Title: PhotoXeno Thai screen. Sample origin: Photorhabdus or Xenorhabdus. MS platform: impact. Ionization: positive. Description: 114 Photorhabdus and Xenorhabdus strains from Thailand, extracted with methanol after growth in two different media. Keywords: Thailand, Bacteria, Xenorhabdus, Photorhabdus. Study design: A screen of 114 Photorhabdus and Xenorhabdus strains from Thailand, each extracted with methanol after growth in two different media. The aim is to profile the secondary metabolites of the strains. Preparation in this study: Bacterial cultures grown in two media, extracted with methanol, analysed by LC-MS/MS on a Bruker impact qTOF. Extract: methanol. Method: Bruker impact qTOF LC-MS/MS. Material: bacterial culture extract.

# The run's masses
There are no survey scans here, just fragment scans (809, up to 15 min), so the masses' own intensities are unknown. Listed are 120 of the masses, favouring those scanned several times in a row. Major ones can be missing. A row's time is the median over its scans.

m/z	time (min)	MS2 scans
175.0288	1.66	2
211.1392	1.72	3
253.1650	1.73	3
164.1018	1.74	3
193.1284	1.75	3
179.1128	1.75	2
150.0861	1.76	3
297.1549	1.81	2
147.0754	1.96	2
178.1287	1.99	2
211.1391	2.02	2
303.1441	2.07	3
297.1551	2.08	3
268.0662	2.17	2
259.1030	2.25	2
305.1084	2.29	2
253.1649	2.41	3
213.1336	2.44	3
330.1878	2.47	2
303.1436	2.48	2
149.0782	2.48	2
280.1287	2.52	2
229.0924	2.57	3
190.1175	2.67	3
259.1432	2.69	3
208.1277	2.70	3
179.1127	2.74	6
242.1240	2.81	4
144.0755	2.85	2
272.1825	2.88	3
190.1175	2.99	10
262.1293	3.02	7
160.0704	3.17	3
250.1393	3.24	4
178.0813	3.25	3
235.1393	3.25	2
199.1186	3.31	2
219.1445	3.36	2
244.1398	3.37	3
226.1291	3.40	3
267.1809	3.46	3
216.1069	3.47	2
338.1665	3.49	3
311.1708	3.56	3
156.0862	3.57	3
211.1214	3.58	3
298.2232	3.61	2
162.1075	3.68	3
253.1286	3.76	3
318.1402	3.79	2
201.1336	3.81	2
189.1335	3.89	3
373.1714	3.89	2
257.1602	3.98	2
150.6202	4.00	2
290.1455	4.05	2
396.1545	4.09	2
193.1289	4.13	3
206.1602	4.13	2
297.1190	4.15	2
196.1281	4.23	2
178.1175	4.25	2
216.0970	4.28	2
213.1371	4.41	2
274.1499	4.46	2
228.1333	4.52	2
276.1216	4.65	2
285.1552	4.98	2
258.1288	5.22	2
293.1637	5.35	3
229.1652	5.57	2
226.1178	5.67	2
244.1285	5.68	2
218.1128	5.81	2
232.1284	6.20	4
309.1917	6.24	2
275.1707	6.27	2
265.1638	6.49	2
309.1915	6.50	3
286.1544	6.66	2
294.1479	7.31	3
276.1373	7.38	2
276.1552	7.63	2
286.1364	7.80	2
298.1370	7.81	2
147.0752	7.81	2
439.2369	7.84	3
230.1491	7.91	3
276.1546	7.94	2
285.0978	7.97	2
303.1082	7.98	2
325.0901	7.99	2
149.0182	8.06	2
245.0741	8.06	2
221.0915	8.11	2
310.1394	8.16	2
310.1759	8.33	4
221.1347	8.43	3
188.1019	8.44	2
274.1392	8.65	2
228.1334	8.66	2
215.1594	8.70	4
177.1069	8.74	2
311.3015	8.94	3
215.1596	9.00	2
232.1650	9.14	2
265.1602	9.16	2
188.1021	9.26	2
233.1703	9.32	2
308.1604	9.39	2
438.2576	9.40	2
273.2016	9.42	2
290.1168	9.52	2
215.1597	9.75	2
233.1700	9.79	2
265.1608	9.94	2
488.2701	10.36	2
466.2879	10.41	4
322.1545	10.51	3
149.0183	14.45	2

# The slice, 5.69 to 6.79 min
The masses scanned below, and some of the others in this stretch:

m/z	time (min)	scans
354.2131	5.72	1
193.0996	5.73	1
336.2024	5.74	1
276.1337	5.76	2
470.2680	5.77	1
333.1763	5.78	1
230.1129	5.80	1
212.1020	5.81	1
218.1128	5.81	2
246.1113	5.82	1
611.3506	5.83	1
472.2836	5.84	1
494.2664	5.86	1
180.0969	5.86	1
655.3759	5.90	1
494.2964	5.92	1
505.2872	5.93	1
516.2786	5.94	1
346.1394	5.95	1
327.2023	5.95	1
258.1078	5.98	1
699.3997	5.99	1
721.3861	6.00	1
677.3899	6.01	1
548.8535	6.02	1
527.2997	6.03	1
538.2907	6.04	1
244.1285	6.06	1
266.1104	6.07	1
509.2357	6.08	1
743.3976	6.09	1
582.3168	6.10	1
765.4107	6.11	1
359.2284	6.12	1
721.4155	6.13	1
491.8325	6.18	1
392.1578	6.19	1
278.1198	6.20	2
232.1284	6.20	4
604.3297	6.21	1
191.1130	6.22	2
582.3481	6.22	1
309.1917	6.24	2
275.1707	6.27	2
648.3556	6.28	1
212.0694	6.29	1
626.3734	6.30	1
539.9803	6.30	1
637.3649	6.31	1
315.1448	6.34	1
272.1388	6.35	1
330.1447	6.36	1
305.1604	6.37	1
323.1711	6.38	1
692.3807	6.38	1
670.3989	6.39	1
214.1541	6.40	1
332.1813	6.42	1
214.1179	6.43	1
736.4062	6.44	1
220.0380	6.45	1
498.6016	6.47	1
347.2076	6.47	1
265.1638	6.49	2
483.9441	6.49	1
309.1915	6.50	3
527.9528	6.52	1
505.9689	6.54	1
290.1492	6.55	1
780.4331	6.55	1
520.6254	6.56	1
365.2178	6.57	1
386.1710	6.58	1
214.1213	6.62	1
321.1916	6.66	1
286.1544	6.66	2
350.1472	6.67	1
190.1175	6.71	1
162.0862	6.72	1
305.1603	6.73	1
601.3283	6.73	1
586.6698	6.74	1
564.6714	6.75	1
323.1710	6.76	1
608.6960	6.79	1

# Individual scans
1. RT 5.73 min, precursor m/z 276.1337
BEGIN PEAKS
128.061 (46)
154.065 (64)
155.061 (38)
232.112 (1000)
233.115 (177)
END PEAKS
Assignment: Composition C19H18NO+; not identified further. (p = 0.98).
Chance of each structure for C19H18NO [M]+:
- OCC[n+]1ccc(-c2ccccc2)cc1-c1ccccc1 (in silico) (0.11)
- OCC[n+]1cc(-c2ccccc2)cc(-c2ccccc2)c1 (in silico) (0.03)
- other (0.86)
Assigned peaks:
- 154.065: C11H8N+ loss of C8H10O
- 232.112: C17H14N+ loss of C2H4O

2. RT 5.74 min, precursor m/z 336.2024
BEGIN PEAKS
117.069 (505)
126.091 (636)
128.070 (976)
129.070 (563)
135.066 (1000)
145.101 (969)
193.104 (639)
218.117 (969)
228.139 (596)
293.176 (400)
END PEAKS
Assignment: Formula candidates: C15H30NO7+ 0.13.

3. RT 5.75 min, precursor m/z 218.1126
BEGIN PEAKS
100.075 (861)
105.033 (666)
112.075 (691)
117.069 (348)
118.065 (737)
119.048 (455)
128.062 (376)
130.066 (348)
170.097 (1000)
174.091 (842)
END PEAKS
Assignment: Not annotated.

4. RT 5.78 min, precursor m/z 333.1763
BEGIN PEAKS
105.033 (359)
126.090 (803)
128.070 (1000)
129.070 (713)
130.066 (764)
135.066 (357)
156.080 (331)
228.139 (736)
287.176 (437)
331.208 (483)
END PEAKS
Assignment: No confident match or formula.

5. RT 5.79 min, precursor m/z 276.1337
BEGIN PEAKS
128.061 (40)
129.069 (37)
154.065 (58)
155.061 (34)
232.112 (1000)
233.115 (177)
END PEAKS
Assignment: Composition C19H18NO+; not identified further. (p = 0.98).
Chance of each structure for C19H18NO [M]+:
- OCC[n+]1ccc(-c2ccccc2)cc1-c1ccccc1 (in silico) (0.11)
- OCC[n+]1cc(-c2ccccc2)cc(-c2ccccc2)c1 (in silico) (0.03)
- other (0.86)
Assigned peaks:
- 154.065: C11H8N+ loss of C8H10O
- 232.112: C17H14N+ loss of C2H4O

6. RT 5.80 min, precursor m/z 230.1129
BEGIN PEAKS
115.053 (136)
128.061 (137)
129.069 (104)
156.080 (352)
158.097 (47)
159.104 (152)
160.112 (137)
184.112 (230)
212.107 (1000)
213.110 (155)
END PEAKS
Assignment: Ion C14H16NO2+, likely [M+H]+ of C14H15NO2; structure open. (p = 0.84).
Assigned peaks:
- 115.053: C9H7+ loss of C5H9NO2
- 156.080: C11H10N+ loss of C3H6O2
- 158.097: C11H12N+ loss of C3H4O2
- 160.112: C11H14N+ loss of C3H2O2
- 184.112: C13H14N+ loss of CH2O2
- 212.107: C14H14NO+ loss of H2O

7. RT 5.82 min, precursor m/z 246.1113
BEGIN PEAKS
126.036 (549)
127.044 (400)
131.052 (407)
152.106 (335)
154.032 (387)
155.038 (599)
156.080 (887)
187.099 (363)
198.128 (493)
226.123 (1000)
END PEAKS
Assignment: Ion formula probably C14H16NO3+.

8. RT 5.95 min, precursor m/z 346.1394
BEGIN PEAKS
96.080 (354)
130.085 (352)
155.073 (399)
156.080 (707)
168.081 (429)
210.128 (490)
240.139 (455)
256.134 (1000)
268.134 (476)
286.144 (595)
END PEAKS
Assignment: Formula candidates: C22H20NO3+ 0.18.

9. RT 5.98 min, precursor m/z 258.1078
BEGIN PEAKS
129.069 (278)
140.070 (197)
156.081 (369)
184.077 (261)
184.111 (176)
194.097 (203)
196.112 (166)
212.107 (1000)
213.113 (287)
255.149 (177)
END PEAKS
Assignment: Ion C15H16NO3+, likely [M+H]+ of C15H15NO3; structure open. (p = 0.75).
Assigned peaks:
- 140.070: C7H10NO2+ loss of C8H6O
- 156.081: C11H10N+ loss of C4H6O3
- 184.077: C12H10NO+ loss of C3H6O2
- 184.111: C13H14N+ loss of C2H2O3
- 194.097: C14H12N+ loss of CH2O2 + H2O
- 196.112: C14H14N+ loss of CH2O3
- 212.107: C14H14NO+ loss of CH2O2

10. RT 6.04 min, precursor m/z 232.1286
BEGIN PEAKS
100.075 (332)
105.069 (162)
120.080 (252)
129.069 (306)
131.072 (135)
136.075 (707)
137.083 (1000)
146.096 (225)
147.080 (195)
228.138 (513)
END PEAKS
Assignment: Ion C14H18NO2+, likely [M+H]+ of C14H17NO2; structure open. (p = 0.85).
Assigned peaks:
- 100.075: C5H10NO+ loss of C9H8O
- 105.069: C8H9+ loss of C6H9NO2
- 120.080: C8H10N+ loss of C6H8O2
- 136.075: C8H10NO+ loss of C6H8O
- 146.096: C10H12N+ loss of C4H6O2
- 147.080: C10H11O+ loss of C4H7NO

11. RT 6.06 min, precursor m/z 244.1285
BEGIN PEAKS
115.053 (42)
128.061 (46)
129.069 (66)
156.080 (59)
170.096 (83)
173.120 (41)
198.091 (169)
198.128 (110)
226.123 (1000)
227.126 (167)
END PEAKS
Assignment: Ion C15H18NO2+, likely [M+H]+ of C15H17NO2; structure open. (p = 0.81).
Assigned peaks:
- 115.053: C9H7+ loss of C6H11NO2
- 156.080: C11H10N+ loss of C4H8O2
- 170.096: C12H12N+ loss of C3H6O2
- 198.091: C13H12NO+ loss of C2H6O
- 198.128: C14H16N+ loss of CH2O2
- 226.123: C15H16NO+ loss of H2O

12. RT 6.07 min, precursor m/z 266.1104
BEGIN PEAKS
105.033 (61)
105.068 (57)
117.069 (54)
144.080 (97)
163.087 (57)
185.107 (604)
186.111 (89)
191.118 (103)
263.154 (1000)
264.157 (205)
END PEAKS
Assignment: Appears at about the same time as scan 11, and the two masses fit one molecule, C15H17NO2, as [M+H]+ there and [M+Na]+ here. That would make the ion C15H17NNaO2+.

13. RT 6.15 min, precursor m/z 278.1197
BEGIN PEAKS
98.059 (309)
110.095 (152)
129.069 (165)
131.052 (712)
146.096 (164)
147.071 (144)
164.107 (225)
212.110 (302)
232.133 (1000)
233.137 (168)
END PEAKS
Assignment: Formula candidates: C15H20NO2S+ 0.60. If right, neutral C15H19NO2S, [M+H]+. Assuming C15H20NO2S+: fragment formulas: 232.133 C14H18NO2+, 212.110 C11H18NOS+, 164.107 C10H14NO+, 146.096 C10H12N+, 131.052 C6H11OS+, 110.095 C7H12N+, 98.059 C5H8NO+.

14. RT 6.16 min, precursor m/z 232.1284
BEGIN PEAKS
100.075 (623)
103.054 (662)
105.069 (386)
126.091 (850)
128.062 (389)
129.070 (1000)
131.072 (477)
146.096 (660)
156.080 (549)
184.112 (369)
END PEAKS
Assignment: Ion C14H18NO2+, likely [M+H]+ of C14H17NO2; structure open. (p = 0.77).
Assigned peaks:
- 100.075: C5H10NO+ loss of C9H8O
- 103.054: C8H7+ loss of C6H11NO2
- 105.069: C8H9+ loss of C6H9NO2
- 126.091: C7H12NO+ loss of C7H6O
- 146.096: C10H12N+ loss of C4H6O2
- 156.080: C11H10N+ loss of C3H8O2
- 184.112: C13H14N+ loss of CH4O2

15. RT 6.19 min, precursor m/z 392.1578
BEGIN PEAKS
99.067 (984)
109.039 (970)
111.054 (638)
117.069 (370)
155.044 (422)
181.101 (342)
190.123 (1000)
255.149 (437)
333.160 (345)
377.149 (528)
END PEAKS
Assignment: Formula candidates: C22H22N3O4+ 0.30; C20H27NO5P+ 0.25.

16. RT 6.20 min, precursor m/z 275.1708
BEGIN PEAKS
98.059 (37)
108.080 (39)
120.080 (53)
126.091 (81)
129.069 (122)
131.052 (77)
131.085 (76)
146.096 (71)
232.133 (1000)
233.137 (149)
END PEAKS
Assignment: Formula candidates: C16H23N2O2+ 0.08.

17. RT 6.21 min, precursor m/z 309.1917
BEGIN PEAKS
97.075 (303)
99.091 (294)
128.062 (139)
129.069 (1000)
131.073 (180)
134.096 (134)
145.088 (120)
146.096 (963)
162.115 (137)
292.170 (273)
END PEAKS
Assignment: Low-mass fragments fit 146.096 C10H12N+, 99.091 C5H11N2+. Formula candidates: C20H25N2O+ 0.21.

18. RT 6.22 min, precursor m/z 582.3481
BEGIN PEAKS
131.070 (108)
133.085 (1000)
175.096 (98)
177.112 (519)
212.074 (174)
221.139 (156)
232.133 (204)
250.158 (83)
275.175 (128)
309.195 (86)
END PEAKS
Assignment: Formula candidates: C27H52NO12+ 0.13; C31H53NO7P+ 0.09.

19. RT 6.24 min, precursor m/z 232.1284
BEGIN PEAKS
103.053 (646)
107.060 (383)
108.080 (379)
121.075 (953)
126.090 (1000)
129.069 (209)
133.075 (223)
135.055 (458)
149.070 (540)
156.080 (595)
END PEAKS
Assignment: Formula candidates: C9H18N3O4+ 0.12.

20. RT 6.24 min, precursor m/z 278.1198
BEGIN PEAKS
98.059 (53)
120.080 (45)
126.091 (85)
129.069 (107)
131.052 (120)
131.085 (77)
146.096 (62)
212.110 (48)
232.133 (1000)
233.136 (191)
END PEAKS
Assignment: Formula candidates: C15H20NO2S+ 0.49.

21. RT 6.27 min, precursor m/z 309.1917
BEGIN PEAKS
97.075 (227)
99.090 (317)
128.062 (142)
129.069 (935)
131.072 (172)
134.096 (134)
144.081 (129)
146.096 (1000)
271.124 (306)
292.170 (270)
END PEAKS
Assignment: Formula candidates: C20H25N2O+ 0.64. Assuming C20H25N2O+: assigned ions: 292.170 C20H22NO+, 146.096 C10H12N+, 134.096 C9H12N+, 99.090 C5H11N2+, 97.075 C5H9N2+.

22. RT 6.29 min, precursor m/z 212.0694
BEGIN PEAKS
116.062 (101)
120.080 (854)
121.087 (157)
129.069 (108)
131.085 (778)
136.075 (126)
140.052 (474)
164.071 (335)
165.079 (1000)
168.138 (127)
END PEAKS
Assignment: Formula candidates: C10H11FNO3+ 0.25.

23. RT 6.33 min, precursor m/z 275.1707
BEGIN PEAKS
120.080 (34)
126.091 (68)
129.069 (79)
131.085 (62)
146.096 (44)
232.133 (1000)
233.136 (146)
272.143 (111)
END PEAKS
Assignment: Formula candidates: C16H23N2O2+ 0.16.

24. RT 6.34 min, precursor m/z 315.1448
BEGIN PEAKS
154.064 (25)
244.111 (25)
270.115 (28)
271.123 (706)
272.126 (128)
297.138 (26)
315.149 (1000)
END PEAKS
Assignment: Formula candidates: C18H20FN2O2+ 0.73; C21H19N2O+ 0.17; C13H23N4O3S+ 0.10. If right, neutral C18H19FN2O2, [M+H]+.

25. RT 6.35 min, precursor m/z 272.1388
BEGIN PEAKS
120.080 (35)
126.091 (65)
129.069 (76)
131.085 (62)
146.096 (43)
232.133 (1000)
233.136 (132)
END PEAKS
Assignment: Formula candidates: C15H18N3O2+ 0.24.

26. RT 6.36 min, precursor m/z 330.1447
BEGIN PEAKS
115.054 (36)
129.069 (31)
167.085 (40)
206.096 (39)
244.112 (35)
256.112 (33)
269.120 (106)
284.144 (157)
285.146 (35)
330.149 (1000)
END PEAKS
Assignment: Ion formula probably C22H20NO2+. (p = 0.53).
Assigned peaks:
- 115.054: C9H7+
- 167.085: C13H11+ loss of C9H9NO2
- 206.096: C15H12N+ loss of C7H8O2
- 244.112: C18H14N+ loss of C4H6O2
- 256.112: C19H14N+ loss of C3H6O2
- 284.144: C21H18N+ loss of CH2O2
- 330.149: C22H20NO2+ (precursor)

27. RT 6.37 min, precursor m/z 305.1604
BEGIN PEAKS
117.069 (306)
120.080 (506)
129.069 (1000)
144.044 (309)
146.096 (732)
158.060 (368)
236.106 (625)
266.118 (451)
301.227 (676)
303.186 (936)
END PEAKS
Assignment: No annotation.

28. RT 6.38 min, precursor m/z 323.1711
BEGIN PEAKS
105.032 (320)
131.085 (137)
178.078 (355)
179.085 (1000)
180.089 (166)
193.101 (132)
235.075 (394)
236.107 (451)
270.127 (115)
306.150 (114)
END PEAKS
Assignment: Formula candidates: C20H23N2O2+ 0.17.

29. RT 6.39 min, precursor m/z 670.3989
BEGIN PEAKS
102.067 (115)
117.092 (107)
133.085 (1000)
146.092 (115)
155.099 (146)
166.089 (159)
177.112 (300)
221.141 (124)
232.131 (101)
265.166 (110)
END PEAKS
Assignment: Low-mass fragments fit 117.092 C6H13O2+. Formula candidates: C35H61NO9P+ 0.10.

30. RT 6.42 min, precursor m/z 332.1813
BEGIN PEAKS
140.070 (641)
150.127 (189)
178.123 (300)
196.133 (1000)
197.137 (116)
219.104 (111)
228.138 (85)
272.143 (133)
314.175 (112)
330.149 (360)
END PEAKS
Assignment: Low-mass fragments fit 150.127 C10H16N+.

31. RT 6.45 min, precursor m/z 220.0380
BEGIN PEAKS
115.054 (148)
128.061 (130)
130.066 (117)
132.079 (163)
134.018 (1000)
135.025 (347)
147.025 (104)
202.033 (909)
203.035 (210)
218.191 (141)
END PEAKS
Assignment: Ion C11H10NO2S+, likely [M+H]+ of C11H9NO2S; structure open. (p = 0.77).
Assigned peaks:
- 115.054: C9H7+ loss of C2H3NO2S
- 130.066: C9H8N+ loss of C2H2O2S
- 132.079: C9H10N+ loss of C2O2S
- 135.025: C8H7S+ loss of C3H3NO2
- 147.025: C9H7S+ loss of C2H3NO2
- 202.033: C11H8NOS+ loss of H2O

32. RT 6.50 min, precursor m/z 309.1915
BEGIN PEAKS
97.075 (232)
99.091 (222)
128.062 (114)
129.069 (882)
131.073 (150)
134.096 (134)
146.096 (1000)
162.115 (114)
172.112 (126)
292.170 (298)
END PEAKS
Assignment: Low-mass fragments fit 99.091 C5H11N2+. Formula candidates: C20H25N2O+ 0.22.

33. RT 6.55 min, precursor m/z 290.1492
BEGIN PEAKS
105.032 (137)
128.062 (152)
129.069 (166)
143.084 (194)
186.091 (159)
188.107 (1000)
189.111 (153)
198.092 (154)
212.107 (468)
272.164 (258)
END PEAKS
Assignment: Formula candidates: C15H20N3O3+ 0.35.

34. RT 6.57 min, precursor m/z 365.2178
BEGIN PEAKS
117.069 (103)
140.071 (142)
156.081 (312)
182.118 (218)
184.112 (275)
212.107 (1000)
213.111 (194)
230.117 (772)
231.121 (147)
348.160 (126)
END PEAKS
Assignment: Formula candidates: C23H29N2O2+ 0.15.

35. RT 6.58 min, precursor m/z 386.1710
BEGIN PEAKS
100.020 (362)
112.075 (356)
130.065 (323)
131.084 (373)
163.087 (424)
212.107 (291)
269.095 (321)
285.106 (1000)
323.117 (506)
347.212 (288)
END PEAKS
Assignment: Low-mass fragments fit 130.065 C9H8N+. Commonly read as 130.065 (indole methylene), though other structures fit. Formula candidates: C17H28N3O5S+ 0.09.

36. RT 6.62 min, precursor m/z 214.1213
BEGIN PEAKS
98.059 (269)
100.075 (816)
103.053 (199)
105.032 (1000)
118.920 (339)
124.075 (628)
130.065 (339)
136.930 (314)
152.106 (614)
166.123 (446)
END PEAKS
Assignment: Composition C14H16NO+; not identified further. (p = 0.97).
Assigned peaks:
- 98.059: C5H8NO+ loss of C9H8
- 100.075: C5H10NO+ loss of C9H6
- 103.053: C8H7+ loss of C6H9NO
- 105.032: C7H5O+ loss of C7H11N
- 124.075: C7H10NO+ loss of C7H6
- 130.065: C9H8N+ loss of C5H8O

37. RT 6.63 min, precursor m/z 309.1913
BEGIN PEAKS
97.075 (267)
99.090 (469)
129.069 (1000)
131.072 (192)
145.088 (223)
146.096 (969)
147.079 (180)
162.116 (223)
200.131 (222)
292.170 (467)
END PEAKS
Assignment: Low-mass fragments fit 99.090 C5H11N2+. Formula candidates: C20H25N2O+ 0.18.

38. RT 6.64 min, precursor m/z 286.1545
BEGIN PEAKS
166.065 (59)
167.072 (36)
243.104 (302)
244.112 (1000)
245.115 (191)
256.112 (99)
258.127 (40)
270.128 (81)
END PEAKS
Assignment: Ion C21H20N+, likely [M+H]+ of C21H19N; structure open. (p = 0.88). Class: Indoles and derivatives.
Assigned peaks:
- 166.065: C12H8N+ loss of C9H12
- 244.112: C18H14N+ loss of C3H6
- 256.112: C19H14N+ loss of C2H6
- 258.127: C19H16N+ loss of C2H4
- 270.128: C20H16N+ loss of CH4

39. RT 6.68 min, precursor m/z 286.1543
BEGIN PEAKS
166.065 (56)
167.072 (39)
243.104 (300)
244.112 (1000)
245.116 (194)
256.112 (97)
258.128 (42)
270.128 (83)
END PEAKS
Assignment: Ion C21H20N+, likely [M+H]+ of C21H19N; structure open. (p = 0.88). Class: Indoles and derivatives.
Assigned peaks:
- 166.065: C12H8N+ loss of C9H12
- 244.112: C18H14N+ loss of C3H6
- 256.112: C19H14N+ loss of C2H6
- 258.128: C19H16N+ loss of C2H4
- 270.128: C20H16N+ loss of CH4

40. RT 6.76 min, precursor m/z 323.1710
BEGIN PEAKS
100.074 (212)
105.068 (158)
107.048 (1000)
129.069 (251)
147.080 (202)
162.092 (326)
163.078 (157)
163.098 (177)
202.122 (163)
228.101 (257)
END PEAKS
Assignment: Formula candidates: C20H23N2O2+ 0.15.

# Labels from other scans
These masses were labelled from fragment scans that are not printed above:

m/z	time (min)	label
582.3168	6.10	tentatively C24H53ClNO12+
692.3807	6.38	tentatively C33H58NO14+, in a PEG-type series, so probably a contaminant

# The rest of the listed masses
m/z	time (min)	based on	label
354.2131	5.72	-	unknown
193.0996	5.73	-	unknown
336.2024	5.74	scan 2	unknown
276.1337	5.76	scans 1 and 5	C19H18NO+
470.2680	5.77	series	likely an ethoxylated polymer, one of a series with steps of C2H4O
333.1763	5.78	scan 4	unknown
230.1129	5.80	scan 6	probably C14H15NO2 [M+H]+
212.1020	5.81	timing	probably [M+H-H2O]+ of the molecule that gives 230.1129 (C14H15NO2)
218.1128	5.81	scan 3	unknown
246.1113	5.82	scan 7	tentatively C14H16NO3+
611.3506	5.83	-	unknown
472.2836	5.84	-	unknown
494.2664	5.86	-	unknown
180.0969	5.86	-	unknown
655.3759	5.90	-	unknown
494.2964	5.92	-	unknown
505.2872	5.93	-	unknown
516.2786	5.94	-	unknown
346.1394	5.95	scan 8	unknown
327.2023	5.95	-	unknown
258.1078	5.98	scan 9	probably C15H15NO3 [M+H]+
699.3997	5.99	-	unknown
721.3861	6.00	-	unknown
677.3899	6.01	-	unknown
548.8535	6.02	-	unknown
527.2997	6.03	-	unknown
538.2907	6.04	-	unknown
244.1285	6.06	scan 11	probably C15H17NO2 [M+H]+
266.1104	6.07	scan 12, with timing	probably [M+Na]+ of the molecule that gives 244.1285 (C15H17NO2)
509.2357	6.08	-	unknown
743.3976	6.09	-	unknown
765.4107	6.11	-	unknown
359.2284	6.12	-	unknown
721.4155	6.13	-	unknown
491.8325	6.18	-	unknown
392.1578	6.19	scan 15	unknown
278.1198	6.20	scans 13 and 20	unknown
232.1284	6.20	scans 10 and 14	probably C14H17NO2 [M+H]+
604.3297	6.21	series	likely an ethoxylated polymer, one of a series with steps of C2H4O
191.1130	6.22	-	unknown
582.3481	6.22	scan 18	unknown
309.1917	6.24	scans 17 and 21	unknown
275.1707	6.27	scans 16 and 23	unknown
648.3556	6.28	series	likely an ethoxylated polymer, one of a series with steps of C2H4O
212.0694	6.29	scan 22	unknown
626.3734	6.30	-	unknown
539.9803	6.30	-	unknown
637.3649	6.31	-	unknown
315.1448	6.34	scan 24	unknown
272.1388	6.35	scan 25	unknown
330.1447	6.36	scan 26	tentatively C22H20NO2+
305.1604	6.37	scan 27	unknown
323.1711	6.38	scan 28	unknown
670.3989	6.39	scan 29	unknown
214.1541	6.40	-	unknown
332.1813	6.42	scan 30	unknown
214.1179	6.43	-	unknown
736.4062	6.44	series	likely an ethoxylated polymer, one of a series with steps of C2H4O
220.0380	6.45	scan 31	probably C11H9NO2S [M+H]+
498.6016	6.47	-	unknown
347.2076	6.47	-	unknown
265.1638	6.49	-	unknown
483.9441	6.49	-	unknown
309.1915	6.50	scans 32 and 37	unknown
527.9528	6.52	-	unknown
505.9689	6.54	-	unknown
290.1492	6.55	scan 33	unknown
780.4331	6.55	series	likely an ethoxylated polymer, one of a series with steps of C2H4O
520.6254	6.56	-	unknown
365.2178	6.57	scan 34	unknown
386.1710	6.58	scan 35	unknown
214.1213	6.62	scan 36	C14H16NO+
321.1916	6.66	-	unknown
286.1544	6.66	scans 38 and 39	probably C21H19N [M+H]+
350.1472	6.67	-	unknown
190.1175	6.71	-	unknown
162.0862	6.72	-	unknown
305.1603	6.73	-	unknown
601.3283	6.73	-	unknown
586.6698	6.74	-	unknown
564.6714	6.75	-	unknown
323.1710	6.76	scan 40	unknown
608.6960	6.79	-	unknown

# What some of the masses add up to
- At 5.80 min, 2 masses probably come from one molecule, C14H15NO2: 230.1129 [M+H]+ and 212.1020 [M+H-H2O]+.
- At 6.06 min, 2 masses probably come from one molecule, C15H17NO2: 244.1285 [M+H]+ and 266.1104 [M+Na]+.